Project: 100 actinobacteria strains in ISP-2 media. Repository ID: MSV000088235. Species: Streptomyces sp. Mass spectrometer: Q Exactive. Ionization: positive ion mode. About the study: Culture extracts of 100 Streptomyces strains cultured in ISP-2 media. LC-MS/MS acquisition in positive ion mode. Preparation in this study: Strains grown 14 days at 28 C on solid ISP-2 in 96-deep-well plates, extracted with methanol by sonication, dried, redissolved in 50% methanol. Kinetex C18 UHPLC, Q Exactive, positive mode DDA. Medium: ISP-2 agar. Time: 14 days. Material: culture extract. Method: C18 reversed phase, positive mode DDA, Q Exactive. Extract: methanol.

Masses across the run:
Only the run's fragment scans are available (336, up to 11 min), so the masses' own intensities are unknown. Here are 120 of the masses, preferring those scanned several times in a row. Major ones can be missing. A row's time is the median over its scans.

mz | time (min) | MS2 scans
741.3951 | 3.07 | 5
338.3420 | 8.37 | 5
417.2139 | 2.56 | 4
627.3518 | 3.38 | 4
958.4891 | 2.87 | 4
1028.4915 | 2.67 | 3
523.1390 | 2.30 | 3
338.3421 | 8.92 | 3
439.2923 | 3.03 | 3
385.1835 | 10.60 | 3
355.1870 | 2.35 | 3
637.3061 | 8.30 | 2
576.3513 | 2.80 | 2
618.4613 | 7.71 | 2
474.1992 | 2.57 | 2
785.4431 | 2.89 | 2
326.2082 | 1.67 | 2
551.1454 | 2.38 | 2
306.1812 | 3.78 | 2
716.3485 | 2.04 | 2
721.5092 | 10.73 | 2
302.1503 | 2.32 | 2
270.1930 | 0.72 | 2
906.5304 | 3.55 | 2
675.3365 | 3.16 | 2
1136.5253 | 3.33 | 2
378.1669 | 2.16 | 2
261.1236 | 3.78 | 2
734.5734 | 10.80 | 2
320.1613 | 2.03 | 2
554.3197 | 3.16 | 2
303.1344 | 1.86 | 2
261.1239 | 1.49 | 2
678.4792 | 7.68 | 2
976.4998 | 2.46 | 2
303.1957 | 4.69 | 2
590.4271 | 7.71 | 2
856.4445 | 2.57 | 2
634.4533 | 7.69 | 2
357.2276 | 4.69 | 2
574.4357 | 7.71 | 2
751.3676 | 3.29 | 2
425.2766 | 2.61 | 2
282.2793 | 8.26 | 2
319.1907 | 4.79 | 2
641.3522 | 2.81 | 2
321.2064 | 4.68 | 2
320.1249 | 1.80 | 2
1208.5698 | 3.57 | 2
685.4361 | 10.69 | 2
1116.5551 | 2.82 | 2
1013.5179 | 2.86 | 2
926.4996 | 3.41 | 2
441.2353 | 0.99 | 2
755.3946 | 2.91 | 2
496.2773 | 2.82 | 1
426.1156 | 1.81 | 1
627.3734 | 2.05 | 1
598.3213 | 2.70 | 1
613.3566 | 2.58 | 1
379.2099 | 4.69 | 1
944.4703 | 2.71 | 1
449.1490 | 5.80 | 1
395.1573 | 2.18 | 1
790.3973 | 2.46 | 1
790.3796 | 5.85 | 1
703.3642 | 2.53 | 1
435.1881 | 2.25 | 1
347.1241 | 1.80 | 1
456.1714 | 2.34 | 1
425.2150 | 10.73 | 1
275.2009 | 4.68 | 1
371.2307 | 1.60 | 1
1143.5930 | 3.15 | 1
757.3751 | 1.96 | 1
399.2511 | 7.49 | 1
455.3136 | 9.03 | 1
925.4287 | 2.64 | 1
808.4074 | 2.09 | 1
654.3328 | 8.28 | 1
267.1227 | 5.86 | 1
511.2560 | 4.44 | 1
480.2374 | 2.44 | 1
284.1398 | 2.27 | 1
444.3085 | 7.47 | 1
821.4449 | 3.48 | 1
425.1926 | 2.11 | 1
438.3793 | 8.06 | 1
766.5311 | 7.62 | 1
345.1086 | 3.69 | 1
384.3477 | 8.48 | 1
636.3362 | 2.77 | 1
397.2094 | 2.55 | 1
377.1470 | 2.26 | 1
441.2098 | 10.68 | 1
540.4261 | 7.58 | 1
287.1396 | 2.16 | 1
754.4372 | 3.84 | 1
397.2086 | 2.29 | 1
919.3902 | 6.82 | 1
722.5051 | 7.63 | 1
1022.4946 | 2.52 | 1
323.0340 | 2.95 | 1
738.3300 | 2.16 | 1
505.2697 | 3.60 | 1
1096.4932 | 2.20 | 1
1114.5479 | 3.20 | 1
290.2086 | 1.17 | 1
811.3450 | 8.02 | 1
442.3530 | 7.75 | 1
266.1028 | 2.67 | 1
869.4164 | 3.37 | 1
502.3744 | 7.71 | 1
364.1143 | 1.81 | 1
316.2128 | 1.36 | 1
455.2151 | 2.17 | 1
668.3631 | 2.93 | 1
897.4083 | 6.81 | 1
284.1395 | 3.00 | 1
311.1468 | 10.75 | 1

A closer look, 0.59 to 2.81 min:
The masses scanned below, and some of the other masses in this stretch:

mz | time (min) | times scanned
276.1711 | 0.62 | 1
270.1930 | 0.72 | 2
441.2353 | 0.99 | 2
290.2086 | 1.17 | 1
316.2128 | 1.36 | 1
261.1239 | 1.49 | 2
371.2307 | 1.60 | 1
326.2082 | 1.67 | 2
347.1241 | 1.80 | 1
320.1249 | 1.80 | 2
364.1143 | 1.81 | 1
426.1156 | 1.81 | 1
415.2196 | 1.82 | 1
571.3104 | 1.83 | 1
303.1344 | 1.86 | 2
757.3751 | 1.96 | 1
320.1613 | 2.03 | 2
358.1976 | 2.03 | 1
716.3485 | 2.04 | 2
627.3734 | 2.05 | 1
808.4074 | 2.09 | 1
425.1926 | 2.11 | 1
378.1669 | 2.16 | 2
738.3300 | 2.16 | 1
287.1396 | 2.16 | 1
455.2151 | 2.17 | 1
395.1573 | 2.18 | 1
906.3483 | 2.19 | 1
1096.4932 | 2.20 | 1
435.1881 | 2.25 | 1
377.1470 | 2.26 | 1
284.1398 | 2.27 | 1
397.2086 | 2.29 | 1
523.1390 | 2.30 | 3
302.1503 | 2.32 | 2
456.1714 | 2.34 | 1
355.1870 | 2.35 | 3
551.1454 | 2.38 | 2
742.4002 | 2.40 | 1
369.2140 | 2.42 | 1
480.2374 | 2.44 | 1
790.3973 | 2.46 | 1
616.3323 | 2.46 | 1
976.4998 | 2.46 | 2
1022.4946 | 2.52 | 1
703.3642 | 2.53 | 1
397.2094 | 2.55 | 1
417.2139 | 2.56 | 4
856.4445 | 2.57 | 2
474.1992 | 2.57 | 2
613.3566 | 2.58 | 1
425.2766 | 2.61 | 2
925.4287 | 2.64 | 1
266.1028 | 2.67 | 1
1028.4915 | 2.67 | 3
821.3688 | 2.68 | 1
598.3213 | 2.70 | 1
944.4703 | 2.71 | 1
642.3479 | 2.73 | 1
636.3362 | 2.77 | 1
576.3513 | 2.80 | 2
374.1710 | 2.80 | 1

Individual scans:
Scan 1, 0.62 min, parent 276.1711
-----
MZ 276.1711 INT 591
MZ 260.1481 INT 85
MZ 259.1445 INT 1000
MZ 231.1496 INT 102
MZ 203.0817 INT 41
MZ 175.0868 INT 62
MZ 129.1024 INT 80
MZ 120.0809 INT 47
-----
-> Likely formula C15H21N3O2 ([M+H]+, ion C15H22N3O2+).
Structure candidates for C15H21N3O2 [M+H]+, most likely first: 3-(4-aminobutyl)-6-benzylpiperazine-2,5-dione, NCCCCC1NC(=O)C(Cc2ccccc2)NC1=O (0.30); not listed (0.70)
Annotated peaks: 276.1711 precursor; 259.1445 C15H19N2O2+ (loss of NH3); 231.1496 C14H19N2O+ (loss of CH3NO); 203.0817 C11H11N2O2+ (loss of C4H11N); 175.0868 C10H11N2O+ (loss of C5H11NO); 129.1024 C6H13N2O+ (loss of C9H9NO); 120.0809 C8H10N+ (loss of C7H12N2O2)

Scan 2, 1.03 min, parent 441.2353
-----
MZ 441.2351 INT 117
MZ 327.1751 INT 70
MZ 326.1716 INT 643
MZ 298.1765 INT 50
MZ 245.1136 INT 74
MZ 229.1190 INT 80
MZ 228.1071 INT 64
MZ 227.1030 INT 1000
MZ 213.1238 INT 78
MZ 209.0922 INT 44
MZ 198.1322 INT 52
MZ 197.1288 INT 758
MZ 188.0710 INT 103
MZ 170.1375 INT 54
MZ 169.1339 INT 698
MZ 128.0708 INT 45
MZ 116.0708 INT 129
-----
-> Likely formula C20H32N4O7 ([M+H]+, ion C20H33N4O7+).
Structure candidates for C20H32N4O7 [M+H]+, most likely first: CC(C)C(NC(=O)C1CCCN1)C(=O)NC(CCC(=O)O)C(=O)N1CCCC1C(=O)O (in silico) (0.22); not listed (0.78)
Annotated peaks: 441.2351 precursor; 326.1716 C15H24N3O5+ (loss of C5H9NO2); 298.1765 C14H24N3O4+ (loss of C6H9NO3); 245.1136 C10H17N2O5+ (loss of C10H16N2O2); 229.1190 C10H17N2O4+; 227.1030 C10H15N2O4+; 213.1238 C10H17N2O3+; 209.0922 C10H13N2O3+; 197.1288 C10H17N2O2+; 188.0710 C11H10NO2+; 169.1339 C9H17N2O+; 128.0708 C6H10NO2+; 116.0708 C5H10NO2+

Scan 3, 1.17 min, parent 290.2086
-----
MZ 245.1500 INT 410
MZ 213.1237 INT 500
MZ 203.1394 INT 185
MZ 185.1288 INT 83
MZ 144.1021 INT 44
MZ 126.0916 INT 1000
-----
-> Mass differences fit C2H7N to 245.1500. Low-mass fragments fit 126.0916 C7H12NO+.

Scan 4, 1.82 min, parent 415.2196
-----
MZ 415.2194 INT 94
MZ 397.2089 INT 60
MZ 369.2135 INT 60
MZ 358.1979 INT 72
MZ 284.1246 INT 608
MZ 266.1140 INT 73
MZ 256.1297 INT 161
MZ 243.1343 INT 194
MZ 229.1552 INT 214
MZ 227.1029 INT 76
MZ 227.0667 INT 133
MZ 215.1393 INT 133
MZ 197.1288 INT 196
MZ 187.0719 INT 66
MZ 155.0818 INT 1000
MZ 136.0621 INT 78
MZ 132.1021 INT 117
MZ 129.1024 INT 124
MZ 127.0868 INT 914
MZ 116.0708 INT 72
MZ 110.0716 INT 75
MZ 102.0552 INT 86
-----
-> Likely formula C18H30N4O7 ([M+H]+, ion C18H31N4O7+).
Annotated peaks: 415.2194 precursor; 397.2089 C18H29N4O6+ (loss of H2O); 369.2135 C17H29N4O5+ (loss of CH2O2); 358.1979 C16H28N3O6+ (loss of C2H3NO); 284.1246 C12H18N3O5+ (loss of C6H13NO2); 266.1140 C12H16N3O4+ (loss of C6H15NO3); 256.1297 C11H18N3O4+ (loss of C7H13NO3); 243.1343 C11H19N2O4+ (loss of C7H12N2O3); 229.1552 C11H21N2O3+ (loss of C7H10N2O4); 227.1029 C10H15N2O4+ (loss of C8H16N2O3); 227.0667 C9H11N2O5+ (loss of C9H20N2O2); 215.1393 C10H19N2O3+; 197.1288 C10H17N2O2+; 187.0719 C7H11N2O4+; 155.0818 C7H11N2O2+; 132.1021 C6H14NO2+; 129.1024 C6H13N2O+; 127.0868 C6H11N2O+; 116.0708 C5H10NO2+; 110.0716 C5H8N3+; 102.0552 C4H8NO2+

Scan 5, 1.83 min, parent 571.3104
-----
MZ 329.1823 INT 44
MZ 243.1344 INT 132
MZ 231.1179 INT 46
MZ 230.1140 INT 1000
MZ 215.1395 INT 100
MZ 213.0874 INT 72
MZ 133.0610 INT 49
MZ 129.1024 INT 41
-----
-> Likely formula C25H42N6O9 ([M+H]+, ion C25H43N6O9+).
Structure candidates for C25H42N6O9 [M+H]+, most likely first: CCC(C)C(NC(=O)C(N)CCC(=O)O)C(=O)NC(C(=O)N1CCCC1C(=O)NC(CC(N)=O)C(=O)O)C(C)C (0.49); not listed (0.51)
Annotated peaks: 230.1140 C9H16N3O4+; 215.1395 C10H19N2O3+; 133.0610 C4H9N2O3+; 129.1024 C6H13N2O+

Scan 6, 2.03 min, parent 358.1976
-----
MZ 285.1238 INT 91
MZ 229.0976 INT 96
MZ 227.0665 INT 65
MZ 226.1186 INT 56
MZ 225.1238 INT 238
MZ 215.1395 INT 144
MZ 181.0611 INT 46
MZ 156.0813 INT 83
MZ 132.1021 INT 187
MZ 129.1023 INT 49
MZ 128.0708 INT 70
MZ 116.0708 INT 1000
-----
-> Likely formula C16H27N3O6 ([M+H]+, ion C16H28N3O6+).
Structure candidates for C16H27N3O6 [M+H]+, most likely first: Glu-Ile-Pro, CCC(C)C(NC(=O)C(N)CCC(=O)O)C(=O)N1CCCC1C(=O)O (0.05); Glu-Leu-Pro, CC(C)CC(NC(=O)C(N)CCC(=O)O)C(=O)N1CCCC1C(=O)O (0.05); not listed (0.90)
Annotated peaks: 229.0976 C13H13N2O2+; 227.0665 C9H11N2O5+ (loss of C7H17NO); 226.1186 C10H16N3O3+ (loss of C6H12O3); 225.1238 C11H17N2O3+ (loss of C5H11NO3); 215.1395 C10H19N2O3+ (loss of C6H9NO3); 181.0611 C8H9N2O3+ (loss of C8H19NO3); 156.0813 C11H10N+; 132.1021 C6H14NO2+; 129.1023 C6H13N2O+; 128.0708 C6H10NO2+; 116.0708 C5H10NO2+

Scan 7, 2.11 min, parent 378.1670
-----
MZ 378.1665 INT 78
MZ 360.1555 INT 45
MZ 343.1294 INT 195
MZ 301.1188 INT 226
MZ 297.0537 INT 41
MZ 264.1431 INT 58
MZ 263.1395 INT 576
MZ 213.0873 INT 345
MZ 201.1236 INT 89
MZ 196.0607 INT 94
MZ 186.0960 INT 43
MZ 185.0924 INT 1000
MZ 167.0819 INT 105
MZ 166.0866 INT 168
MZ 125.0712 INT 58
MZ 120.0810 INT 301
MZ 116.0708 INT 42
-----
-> [M+H]+ of C18H23N3O6; a weak lead is Asp-Pro-Phe, NC(CC(=O)O)C(=O)N1CCCC1C(=O)NC(Cc1ccccc1)C(=O)O or something close to it.
Annotated peaks: 378.1665 precursor; 360.1555 C18H22N3O5+ (loss of H2O); 343.1294 C18H19N2O5+ (loss of H2O + NH3); 301.1188 C16H17N2O4+ (loss of C2H7NO2); 263.1395 C14H19N2O3+ (loss of C4H5NO3); 213.0873 C9H13N2O4+ (loss of C9H11NO2); 201.1236 C9H17N2O3+ (loss of C9H7NO3); 196.0607 C9H10NO4+ (loss of C9H14N2O2); 185.0924 C8H13N2O3+ (loss of C10H11NO3); 167.0819 C8H11N2O2+; 166.0866 C9H12NO2+; 125.0712 C6H9N2O+; 120.0810 C8H10N+; 116.0708 C5H10NO2+

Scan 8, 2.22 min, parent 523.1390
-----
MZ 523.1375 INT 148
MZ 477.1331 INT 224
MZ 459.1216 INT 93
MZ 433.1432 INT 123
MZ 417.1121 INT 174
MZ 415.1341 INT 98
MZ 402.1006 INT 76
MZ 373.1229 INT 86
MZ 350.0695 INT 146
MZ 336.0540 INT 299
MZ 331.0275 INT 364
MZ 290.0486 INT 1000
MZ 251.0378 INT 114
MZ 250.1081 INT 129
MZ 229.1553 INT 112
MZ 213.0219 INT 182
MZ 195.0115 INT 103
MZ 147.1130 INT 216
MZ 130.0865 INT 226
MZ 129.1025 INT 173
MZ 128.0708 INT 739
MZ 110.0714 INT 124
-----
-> Formula candidates: C23H27N2O10S+, score 0.21. Mass differences fit CH2O2 to 477.1331. Low-mass fragments fit 147.1130 C6H15N2O2+, 130.0865 C6H12NO2+, 129.1025 C6H13N2O+, 128.0708 C6H10NO2+.

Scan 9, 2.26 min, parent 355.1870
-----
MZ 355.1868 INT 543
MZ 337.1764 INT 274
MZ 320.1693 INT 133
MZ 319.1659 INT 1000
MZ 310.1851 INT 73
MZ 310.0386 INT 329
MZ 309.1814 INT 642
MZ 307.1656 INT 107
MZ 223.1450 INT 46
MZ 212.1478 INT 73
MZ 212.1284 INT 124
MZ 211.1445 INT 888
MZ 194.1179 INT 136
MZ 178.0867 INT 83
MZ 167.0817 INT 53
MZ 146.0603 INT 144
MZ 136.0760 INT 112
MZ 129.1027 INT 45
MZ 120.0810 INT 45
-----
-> Likely formula C17H26N2O6 ([M+H]+, ion C17H27N2O6+).
Structure candidates for C17H26N2O6 [M+H]+, most likely first: CC(C)CC1C(=O)N2CCCC2C2(O)OC(C(=O)O)(C(C)C)C(=O)N12 (0.27); not listed (0.73)
Annotated peaks: 355.1868 precursor; 337.1764 C17H25N2O5+ (loss of H2O); 319.1659 C17H23N2O4+ (loss of 2 H2O); 309.1814 C16H25N2O4+ (loss of CH2O2); 307.1656 C16H23N2O4+ (loss of CH4O2); 223.1450 C12H19N2O2+ (loss of C5H8O4); 212.1284 C11H18NO3+ (loss of C6H9NO3); 211.1445 C11H19N2O2+ (loss of C6H8O4); 194.1179 C11H16NO2+ (loss of C6H11NO4); 178.0867 C10H12NO2+ (loss of C7H15NO4); 167.0817 C8H11N2O2+ (loss of C9H16O4); 146.0603 C9H8NO+; 136.0760 C8H10NO+; 129.1027 C6H13N2O+; 120.0810 C8H10N+

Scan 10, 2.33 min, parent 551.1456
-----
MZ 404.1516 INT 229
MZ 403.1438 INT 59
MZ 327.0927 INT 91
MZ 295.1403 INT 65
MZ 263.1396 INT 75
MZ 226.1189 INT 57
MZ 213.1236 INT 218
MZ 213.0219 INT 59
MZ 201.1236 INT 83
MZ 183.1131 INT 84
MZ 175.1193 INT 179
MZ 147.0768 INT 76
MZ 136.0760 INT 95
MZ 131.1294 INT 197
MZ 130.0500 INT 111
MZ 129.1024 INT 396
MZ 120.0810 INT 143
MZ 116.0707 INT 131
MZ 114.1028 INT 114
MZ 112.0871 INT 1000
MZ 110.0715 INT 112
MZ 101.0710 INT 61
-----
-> Low-mass fragments fit 136.0760 C8H10NO+, 131.1294 C5H15N4+, 130.0500 C5H8NO3+, 129.1024 C6H13N2O+, 120.0810 C8H10N+, 116.0707 C5H10NO2+, 101.0710 C4H9N2O+.

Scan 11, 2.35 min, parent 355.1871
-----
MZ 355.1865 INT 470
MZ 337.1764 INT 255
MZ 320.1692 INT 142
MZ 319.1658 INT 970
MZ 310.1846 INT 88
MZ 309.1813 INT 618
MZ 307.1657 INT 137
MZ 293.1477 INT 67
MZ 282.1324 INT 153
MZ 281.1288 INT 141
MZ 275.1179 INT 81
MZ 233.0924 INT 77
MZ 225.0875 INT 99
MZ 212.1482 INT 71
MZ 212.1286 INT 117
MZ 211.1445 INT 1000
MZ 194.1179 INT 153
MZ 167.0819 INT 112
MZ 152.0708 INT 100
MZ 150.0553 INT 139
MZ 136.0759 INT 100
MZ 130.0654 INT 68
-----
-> Likely formula C17H26N2O6 ([M+H]+, ion C17H27N2O6+).
Structure candidates for C17H26N2O6 [M+H]+, most likely first: CC(C)CC1C(=O)N2CCCC2C2(O)OC(C(=O)O)(C(C)C)C(=O)N12 (0.43); CC(C)(CO)C(O)C(=O)NCCC(=O)NCCc1ccc(O)c(O)c1 (0.03); not listed (0.54)
Annotated peaks: 355.1865 precursor; 337.1764 C17H25N2O5+ (loss of H2O); 319.1658 C17H23N2O4+ (loss of 2 H2O); 309.1813 C16H25N2O4+ (loss of CH2O2); 307.1657 C16H23N2O4+ (loss of CH4O2); 282.1324 C14H20NO5+ (loss of C3H7NO); 225.0875 C10H13N2O4+ (loss of C7H14O2); 212.1286 C11H18NO3+ (loss of C6H9NO3); 211.1445 C11H19N2O2+ (loss of C6H8O4); 194.1179 C11H16NO2+ (loss of C6H11NO4); 167.0819 C8H11N2O2+ (loss of C9H16O4); 152.0708 C8H10NO2+; 150.0553 C8H8NO2+; 136.0759 C8H10NO+; 130.0654 C9H8N+

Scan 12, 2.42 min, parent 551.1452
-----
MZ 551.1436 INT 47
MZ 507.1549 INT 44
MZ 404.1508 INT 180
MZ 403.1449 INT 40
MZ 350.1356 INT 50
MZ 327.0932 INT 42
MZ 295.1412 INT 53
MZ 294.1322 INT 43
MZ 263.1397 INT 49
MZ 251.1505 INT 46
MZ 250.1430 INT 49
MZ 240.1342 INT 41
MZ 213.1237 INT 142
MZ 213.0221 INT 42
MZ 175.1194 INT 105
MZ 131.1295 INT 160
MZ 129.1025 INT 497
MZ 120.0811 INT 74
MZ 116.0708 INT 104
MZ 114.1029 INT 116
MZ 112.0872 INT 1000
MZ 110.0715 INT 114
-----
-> Low-mass fragments fit 131.1295 C5H15N4+, 129.1025 C6H13N2O+, 120.0811 C8H10N+, 116.0708 C5H10NO2+.

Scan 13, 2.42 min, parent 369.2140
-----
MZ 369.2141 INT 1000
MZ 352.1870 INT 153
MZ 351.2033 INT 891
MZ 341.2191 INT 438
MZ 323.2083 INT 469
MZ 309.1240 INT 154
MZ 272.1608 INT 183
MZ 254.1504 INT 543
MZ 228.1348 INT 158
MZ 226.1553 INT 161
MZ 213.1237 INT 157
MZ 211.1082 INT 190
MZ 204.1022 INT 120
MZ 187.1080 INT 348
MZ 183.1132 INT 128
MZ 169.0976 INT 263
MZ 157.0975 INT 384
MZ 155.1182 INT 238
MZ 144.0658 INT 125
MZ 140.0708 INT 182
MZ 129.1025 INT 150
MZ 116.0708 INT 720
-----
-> The ion is C17H29N4O5+.
Annotated peaks: 369.2141 precursor; 352.1870 C17H26N3O5+ (loss of NH3); 351.2033 C17H27N4O4+ (loss of H2O); 341.2191 C16H29N4O4+ (loss of CO); 323.2083 C16H27N4O3+ (loss of CH2O2); 272.1608 C12H22N3O4+ (loss of C5H7NO); 254.1504 C12H20N3O3+ (loss of C5H9NO2); 228.1348 C10H18N3O3+ (loss of C7H11NO2); 226.1553 C11H20N3O2+ (loss of C6H9NO3); 213.1237 C10H17N2O3+ (loss of C7H12N2O2); 211.1082 C10H15N2O3+ (loss of C7H14N2O2); 204.1022 C12H14NO2+ (loss of C5H15N3O3); 187.1080 C8H15N2O3+ (loss of C9H14N2O2); 183.1132 C9H15N2O2+ (loss of C8H14N2O3); 169.0976 C8H13N2O2+; 157.0975 C7H13N2O2+; 155.1182 C8H15N2O+; 144.0658 C6H10NO3+; 140.0708 C7H10NO2+; 129.1025 C6H13N2O+; 116.0708 C5H10NO2+

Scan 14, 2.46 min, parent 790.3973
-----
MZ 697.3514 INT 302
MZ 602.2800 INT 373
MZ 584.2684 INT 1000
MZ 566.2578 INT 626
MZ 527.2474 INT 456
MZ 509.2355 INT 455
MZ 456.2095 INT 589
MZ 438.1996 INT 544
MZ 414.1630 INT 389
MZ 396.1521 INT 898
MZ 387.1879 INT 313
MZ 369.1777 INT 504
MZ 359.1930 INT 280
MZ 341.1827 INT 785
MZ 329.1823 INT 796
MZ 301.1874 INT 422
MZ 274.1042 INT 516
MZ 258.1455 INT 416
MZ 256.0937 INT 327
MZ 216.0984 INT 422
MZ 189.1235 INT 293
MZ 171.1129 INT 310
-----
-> Unassigned.

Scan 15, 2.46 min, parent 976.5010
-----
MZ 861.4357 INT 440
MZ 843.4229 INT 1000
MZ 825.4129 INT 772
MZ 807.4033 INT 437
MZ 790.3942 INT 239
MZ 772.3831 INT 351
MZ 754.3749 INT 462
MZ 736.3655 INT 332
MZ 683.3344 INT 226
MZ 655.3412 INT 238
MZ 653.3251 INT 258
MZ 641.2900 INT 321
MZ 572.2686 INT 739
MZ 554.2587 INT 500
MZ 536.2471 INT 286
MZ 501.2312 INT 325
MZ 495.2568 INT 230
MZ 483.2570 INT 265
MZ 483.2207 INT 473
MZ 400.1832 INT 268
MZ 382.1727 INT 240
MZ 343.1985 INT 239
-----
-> Unknown.

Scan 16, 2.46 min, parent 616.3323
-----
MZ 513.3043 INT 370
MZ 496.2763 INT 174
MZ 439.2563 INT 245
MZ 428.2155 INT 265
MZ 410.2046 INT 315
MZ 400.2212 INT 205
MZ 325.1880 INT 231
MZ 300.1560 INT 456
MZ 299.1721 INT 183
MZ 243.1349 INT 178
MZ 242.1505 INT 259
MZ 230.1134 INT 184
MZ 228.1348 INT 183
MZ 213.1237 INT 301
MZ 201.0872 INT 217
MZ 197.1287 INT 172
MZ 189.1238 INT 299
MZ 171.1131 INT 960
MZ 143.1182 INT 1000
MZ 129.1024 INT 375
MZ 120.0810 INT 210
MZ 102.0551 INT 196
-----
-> Low-mass fragments fit 143.1182 C7H15N2O+, 129.1024 C6H13N2O+, 120.0810 C8H10N+, 102.0551 C4H8NO2+.

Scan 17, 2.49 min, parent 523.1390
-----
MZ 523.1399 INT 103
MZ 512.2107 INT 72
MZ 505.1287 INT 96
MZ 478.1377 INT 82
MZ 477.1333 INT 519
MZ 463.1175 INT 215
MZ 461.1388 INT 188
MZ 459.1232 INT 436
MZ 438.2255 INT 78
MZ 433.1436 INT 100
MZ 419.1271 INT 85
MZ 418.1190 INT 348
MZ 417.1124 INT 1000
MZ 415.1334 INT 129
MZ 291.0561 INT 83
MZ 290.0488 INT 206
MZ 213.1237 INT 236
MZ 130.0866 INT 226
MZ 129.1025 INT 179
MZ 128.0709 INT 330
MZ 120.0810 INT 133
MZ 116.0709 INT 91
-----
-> Formula candidates: C19H27N2O15+, score 0.70; C23H27N2O10S+, score 0.24. Top candidate: [M+H]+ of C19H26N2O15. If C19H27N2O15+: assigned ions: 505.1287 C19H25N2O14+, 477.1333 C18H25N2O13+, 463.1175 C17H23N2O13+, 461.1388 C18H25N2O12+, 459.1232 C18H23N2O12+, 433.1436 C17H25N2O11+, 418.1190 C13H24NO14+, 417.1124 C16H21N2O11+, 415.1334 C17H23N2O10+, 291.0561 C7H15O12+, 213.1237 C10H17N2O3+, 130.0866 C6H12NO2+, 129.1025 C6H13N2O+, 128.0709 C6H10NO2+, 120.0810 C8H10N+, 116.0709 C5H10NO2+. Mass differences fit CH2O2 to 477.1333, C2H4O2 to 463.1175, CH2O2 + H2O to 459.1232.

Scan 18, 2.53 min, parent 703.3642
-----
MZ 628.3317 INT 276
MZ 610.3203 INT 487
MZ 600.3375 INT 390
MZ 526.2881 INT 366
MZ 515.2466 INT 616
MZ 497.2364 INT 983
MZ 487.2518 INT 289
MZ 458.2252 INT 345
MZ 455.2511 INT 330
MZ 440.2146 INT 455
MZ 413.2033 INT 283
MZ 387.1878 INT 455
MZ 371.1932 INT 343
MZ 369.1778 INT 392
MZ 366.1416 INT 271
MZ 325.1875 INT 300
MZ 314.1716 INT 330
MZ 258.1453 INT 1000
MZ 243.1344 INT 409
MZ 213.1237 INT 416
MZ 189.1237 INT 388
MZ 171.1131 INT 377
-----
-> Mass differences fit C2H5NO2 to 628.3317.

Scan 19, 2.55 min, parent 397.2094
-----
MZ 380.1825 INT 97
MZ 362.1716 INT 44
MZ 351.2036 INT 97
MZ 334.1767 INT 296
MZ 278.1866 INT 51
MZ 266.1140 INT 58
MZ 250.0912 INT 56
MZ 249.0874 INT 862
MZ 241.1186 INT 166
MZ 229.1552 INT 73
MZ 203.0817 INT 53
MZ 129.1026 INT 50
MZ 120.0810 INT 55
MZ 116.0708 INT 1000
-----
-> Likely formula C18H28N4O6 ([M+H]+, ion C18H29N4O6+).
Annotated peaks: 380.1825 C18H26N3O6+ (loss of NH3); 362.1716 C18H24N3O5+ (loss of H2O + NH3); 351.2036 C17H27N4O4+ (loss of CH2O2); 334.1767 C17H24N3O4+ (loss of CH5NO2); 278.1866 C15H24N3O2+ (loss of C3H5NO4); 266.1140 C12H16N3O4+ (loss of C6H13NO2); 249.0874 C12H13N2O4+ (loss of C6H16N2O2); 241.1186 C11H17N2O4+ (loss of C7H12N2O2); 229.1552 C11H21N2O3+ (loss of C7H8N2O3); 203.0817 C11H11N2O2+ (loss of C7H18N2O4); 129.1026 C6H13N2O+; 120.0810 C8H10N+; 116.0708 C5H10NO2+

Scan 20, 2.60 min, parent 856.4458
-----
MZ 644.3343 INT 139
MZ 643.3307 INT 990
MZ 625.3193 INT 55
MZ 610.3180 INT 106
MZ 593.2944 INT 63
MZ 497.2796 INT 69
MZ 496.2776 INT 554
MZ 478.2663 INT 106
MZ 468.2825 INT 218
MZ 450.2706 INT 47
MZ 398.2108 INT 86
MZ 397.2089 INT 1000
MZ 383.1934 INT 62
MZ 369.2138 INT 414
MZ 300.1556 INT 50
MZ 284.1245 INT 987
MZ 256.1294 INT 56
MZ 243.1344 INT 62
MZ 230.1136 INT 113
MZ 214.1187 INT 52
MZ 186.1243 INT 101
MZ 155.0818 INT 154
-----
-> Likely formula C37H61N9O14 ([M+H]+, ion C37H62N9O14+).
Structure candidates for C37H61N9O14 [M+H]+, most likely first: CCC(C)C(NC(=O)C(CCC(=O)O)NC(=O)CNC(=O)C1CCCN1C(=O)C(NC(=O)C(N)CC(N)=O)C(C)C)C(=O)NC(C(=O)NC(CCC(=O)O)C(=O)O)C(C)C (in silico) (0.07); CC(C)CC(NC(=O)C(CCC(=O)O)NC(=O)CNC(=O)C1CCCN1C(=O)C(NC(=O)C(N)CC(N)=O)C(C)C)C(=O)NC(C(=O)NC(CCC(=O)O)C(=O)O)C(C)C (in silico) (0.04); not listed (0.89)
Annotated peaks: 230.1136 C9H16N3O4+; 214.1187 C9H16N3O3+; 186.1243 C8H16N3O2+; 155.0818 C7H11N2O2+

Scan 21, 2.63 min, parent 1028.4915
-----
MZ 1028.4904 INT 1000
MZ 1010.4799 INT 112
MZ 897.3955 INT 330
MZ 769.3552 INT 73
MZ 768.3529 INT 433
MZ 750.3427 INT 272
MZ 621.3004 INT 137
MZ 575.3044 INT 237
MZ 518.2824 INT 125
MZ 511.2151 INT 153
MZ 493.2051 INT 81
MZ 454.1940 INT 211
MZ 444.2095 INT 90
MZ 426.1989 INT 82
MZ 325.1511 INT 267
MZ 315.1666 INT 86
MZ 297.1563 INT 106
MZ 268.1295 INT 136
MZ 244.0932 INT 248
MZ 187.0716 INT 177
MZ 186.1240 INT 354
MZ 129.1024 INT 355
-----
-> Mass differences fit H2O to 1010.4799. Low-mass fragments fit 129.1024 C6H13N2O+.

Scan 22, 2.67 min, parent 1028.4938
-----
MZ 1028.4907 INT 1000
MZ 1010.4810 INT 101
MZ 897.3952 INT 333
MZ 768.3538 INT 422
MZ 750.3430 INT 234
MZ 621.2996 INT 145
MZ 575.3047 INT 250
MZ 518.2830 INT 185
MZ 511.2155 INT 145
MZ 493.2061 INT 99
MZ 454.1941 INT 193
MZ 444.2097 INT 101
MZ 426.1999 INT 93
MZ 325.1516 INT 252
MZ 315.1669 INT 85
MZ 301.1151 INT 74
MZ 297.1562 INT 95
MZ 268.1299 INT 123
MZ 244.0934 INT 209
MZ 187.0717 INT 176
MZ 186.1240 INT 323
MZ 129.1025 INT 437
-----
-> Mass differences fit H2O to 1010.4810. Low-mass fragments fit 129.1025 C6H13N2O+.

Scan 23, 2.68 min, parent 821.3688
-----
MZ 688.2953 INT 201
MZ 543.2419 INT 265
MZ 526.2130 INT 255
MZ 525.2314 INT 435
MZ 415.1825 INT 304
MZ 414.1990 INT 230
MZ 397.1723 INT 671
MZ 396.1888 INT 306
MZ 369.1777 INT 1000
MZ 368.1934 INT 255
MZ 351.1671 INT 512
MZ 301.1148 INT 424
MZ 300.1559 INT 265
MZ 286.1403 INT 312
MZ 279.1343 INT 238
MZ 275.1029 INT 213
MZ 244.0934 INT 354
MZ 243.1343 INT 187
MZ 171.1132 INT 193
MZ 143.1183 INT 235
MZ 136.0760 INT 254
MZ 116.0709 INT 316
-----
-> Low-mass fragments fit 143.1183 C7H15N2O+, 136.0760 C8H10NO+, 116.0709 C5H10NO2+.

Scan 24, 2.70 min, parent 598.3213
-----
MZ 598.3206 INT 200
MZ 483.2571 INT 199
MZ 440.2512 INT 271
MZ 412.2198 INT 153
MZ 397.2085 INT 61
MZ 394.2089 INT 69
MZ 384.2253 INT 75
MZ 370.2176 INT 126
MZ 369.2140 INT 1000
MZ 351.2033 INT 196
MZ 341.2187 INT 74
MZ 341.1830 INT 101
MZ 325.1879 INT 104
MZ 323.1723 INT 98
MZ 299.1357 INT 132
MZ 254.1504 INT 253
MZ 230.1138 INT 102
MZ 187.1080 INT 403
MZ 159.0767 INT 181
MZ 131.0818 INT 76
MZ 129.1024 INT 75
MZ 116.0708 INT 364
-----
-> Low-mass fragments fit 129.1024 C6H13N2O+, 116.0708 C5H10NO2+.

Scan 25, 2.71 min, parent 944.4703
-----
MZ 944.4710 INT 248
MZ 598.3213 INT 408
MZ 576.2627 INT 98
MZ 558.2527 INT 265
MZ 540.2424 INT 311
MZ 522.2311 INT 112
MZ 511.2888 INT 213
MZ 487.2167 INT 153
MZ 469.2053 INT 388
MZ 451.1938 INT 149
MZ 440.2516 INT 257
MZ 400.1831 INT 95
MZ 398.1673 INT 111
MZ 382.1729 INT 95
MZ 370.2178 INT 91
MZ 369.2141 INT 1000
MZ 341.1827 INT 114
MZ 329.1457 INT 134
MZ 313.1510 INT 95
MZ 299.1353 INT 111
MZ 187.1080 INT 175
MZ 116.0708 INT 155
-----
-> Low-mass fragments fit 116.0708 C5H10NO2+.

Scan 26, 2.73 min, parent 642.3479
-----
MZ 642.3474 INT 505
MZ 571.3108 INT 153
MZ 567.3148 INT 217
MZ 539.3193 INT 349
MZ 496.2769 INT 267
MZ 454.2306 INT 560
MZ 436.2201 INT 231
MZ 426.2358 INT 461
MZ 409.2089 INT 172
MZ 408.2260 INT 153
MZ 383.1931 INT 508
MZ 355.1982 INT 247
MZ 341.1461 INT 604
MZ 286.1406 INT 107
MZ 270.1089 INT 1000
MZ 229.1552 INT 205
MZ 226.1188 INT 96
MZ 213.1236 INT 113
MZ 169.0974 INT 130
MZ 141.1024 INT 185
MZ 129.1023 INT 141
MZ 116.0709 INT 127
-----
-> Mass differences fit C2H5NO2 to 567.3148. Low-mass fragments fit 141.1024 C7H13N2O+, 129.1023 C6H13N2O+, 116.0709 C5H10NO2+.

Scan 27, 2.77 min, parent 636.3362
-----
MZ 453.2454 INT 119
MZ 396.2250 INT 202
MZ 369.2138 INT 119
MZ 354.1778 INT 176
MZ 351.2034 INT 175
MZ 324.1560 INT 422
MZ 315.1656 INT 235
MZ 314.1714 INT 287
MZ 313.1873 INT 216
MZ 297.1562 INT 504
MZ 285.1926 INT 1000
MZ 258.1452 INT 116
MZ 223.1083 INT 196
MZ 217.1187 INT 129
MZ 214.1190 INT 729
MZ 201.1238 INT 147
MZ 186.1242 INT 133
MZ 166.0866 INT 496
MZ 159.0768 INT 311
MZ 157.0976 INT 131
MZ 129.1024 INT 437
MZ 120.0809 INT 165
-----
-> Best ion formula, uncertain: C29H46N7O9+.
Structure candidates for C29H45N7O9 [M+H]+, most likely first: CC(N)C(=O)NC(C)C(=O)NC(C)C(=O)NC(C(=O)NCC(=O)NC(Cc1ccccc1)C(=O)NC(C(=O)O)C(C)C)C(C)O (0.19); not listed (0.81)
Annotated peaks: 453.2454 C20H33N6O6+ (loss of C9H13NO3); 351.2034 C17H27N4O4+; 297.1562 C13H21N4O4+; 285.1926 C13H25N4O3+; 223.1083 C11H15N2O3+; 214.1190 C9H16N3O3+; 201.1238 C9H17N2O3+; 186.1242 C8H16N3O2+; 166.0866 C9H12NO2+; 159.0768 C6H11N2O3+; 157.0976 C7H13N2O2+; 129.1024 C6H13N2O+; 120.0809 C8H10N+

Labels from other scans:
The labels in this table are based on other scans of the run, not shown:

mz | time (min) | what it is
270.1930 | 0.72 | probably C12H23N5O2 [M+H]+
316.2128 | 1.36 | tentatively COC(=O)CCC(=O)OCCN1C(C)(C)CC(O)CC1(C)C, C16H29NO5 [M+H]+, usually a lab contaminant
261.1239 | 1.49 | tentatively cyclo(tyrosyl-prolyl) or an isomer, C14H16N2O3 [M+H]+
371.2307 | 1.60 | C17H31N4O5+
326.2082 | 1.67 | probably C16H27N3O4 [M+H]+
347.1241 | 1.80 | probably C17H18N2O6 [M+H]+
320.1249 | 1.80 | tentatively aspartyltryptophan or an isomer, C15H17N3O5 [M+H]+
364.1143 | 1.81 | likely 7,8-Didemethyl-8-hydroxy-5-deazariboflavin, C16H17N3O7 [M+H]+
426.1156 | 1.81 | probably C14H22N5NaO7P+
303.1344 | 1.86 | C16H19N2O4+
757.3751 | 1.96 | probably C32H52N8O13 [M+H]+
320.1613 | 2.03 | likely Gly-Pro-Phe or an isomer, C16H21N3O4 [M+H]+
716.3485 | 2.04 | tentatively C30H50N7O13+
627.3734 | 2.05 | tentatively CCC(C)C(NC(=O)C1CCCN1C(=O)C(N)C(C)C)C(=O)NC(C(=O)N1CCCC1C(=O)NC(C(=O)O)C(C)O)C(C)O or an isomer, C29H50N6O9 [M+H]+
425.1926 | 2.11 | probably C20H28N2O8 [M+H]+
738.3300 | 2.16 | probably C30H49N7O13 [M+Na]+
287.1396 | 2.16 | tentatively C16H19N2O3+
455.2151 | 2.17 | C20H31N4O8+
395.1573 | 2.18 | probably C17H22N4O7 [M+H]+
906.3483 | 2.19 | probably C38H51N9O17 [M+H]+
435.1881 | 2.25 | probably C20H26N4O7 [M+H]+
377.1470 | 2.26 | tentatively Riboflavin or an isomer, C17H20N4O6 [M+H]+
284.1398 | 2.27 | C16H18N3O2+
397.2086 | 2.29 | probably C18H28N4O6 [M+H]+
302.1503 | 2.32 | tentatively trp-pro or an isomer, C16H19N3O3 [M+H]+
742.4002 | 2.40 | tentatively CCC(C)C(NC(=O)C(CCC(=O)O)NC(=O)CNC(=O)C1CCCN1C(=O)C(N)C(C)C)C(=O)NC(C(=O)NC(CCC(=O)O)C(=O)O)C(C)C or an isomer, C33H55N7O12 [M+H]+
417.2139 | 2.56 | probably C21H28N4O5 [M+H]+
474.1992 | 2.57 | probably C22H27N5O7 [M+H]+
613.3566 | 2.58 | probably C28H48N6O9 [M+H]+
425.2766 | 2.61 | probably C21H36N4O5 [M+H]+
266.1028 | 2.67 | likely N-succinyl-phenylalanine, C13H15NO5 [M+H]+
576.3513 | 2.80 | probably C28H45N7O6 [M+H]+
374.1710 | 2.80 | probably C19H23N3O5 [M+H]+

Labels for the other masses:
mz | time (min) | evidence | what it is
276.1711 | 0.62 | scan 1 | probably C15H21N3O2 [M+H]+
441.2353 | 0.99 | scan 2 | probably C20H32N4O7 [M+H]+
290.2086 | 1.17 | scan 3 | unknown
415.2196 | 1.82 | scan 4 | probably C18H30N4O7 [M+H]+
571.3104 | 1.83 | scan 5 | probably C25H42N6O9 [M+H]+
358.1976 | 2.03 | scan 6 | probably C16H27N3O6 [M+H]+
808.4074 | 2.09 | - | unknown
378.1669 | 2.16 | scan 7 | tentatively Asp-Pro-Phe or an isomer, C18H23N3O6 [M+H]+
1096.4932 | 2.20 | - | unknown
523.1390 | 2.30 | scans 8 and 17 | unknown
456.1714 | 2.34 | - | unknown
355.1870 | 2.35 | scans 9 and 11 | probably C17H26N2O6 [M+H]+
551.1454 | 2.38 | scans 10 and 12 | unknown
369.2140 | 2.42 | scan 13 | C17H29N4O5+
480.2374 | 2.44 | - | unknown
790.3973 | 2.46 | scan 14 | unknown
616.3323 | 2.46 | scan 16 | unknown
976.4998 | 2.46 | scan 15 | unknown
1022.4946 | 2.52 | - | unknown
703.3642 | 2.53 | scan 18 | unknown
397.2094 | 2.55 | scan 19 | probably C18H28N4O6 [M+H]+
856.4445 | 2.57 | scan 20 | probably C37H61N9O14 [M+H]+
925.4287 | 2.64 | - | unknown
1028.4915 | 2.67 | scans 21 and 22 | unknown
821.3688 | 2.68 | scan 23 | unknown
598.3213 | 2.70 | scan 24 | unknown
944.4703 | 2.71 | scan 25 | unknown
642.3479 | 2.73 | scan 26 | unknown
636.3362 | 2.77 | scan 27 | tentatively C29H46N7O9+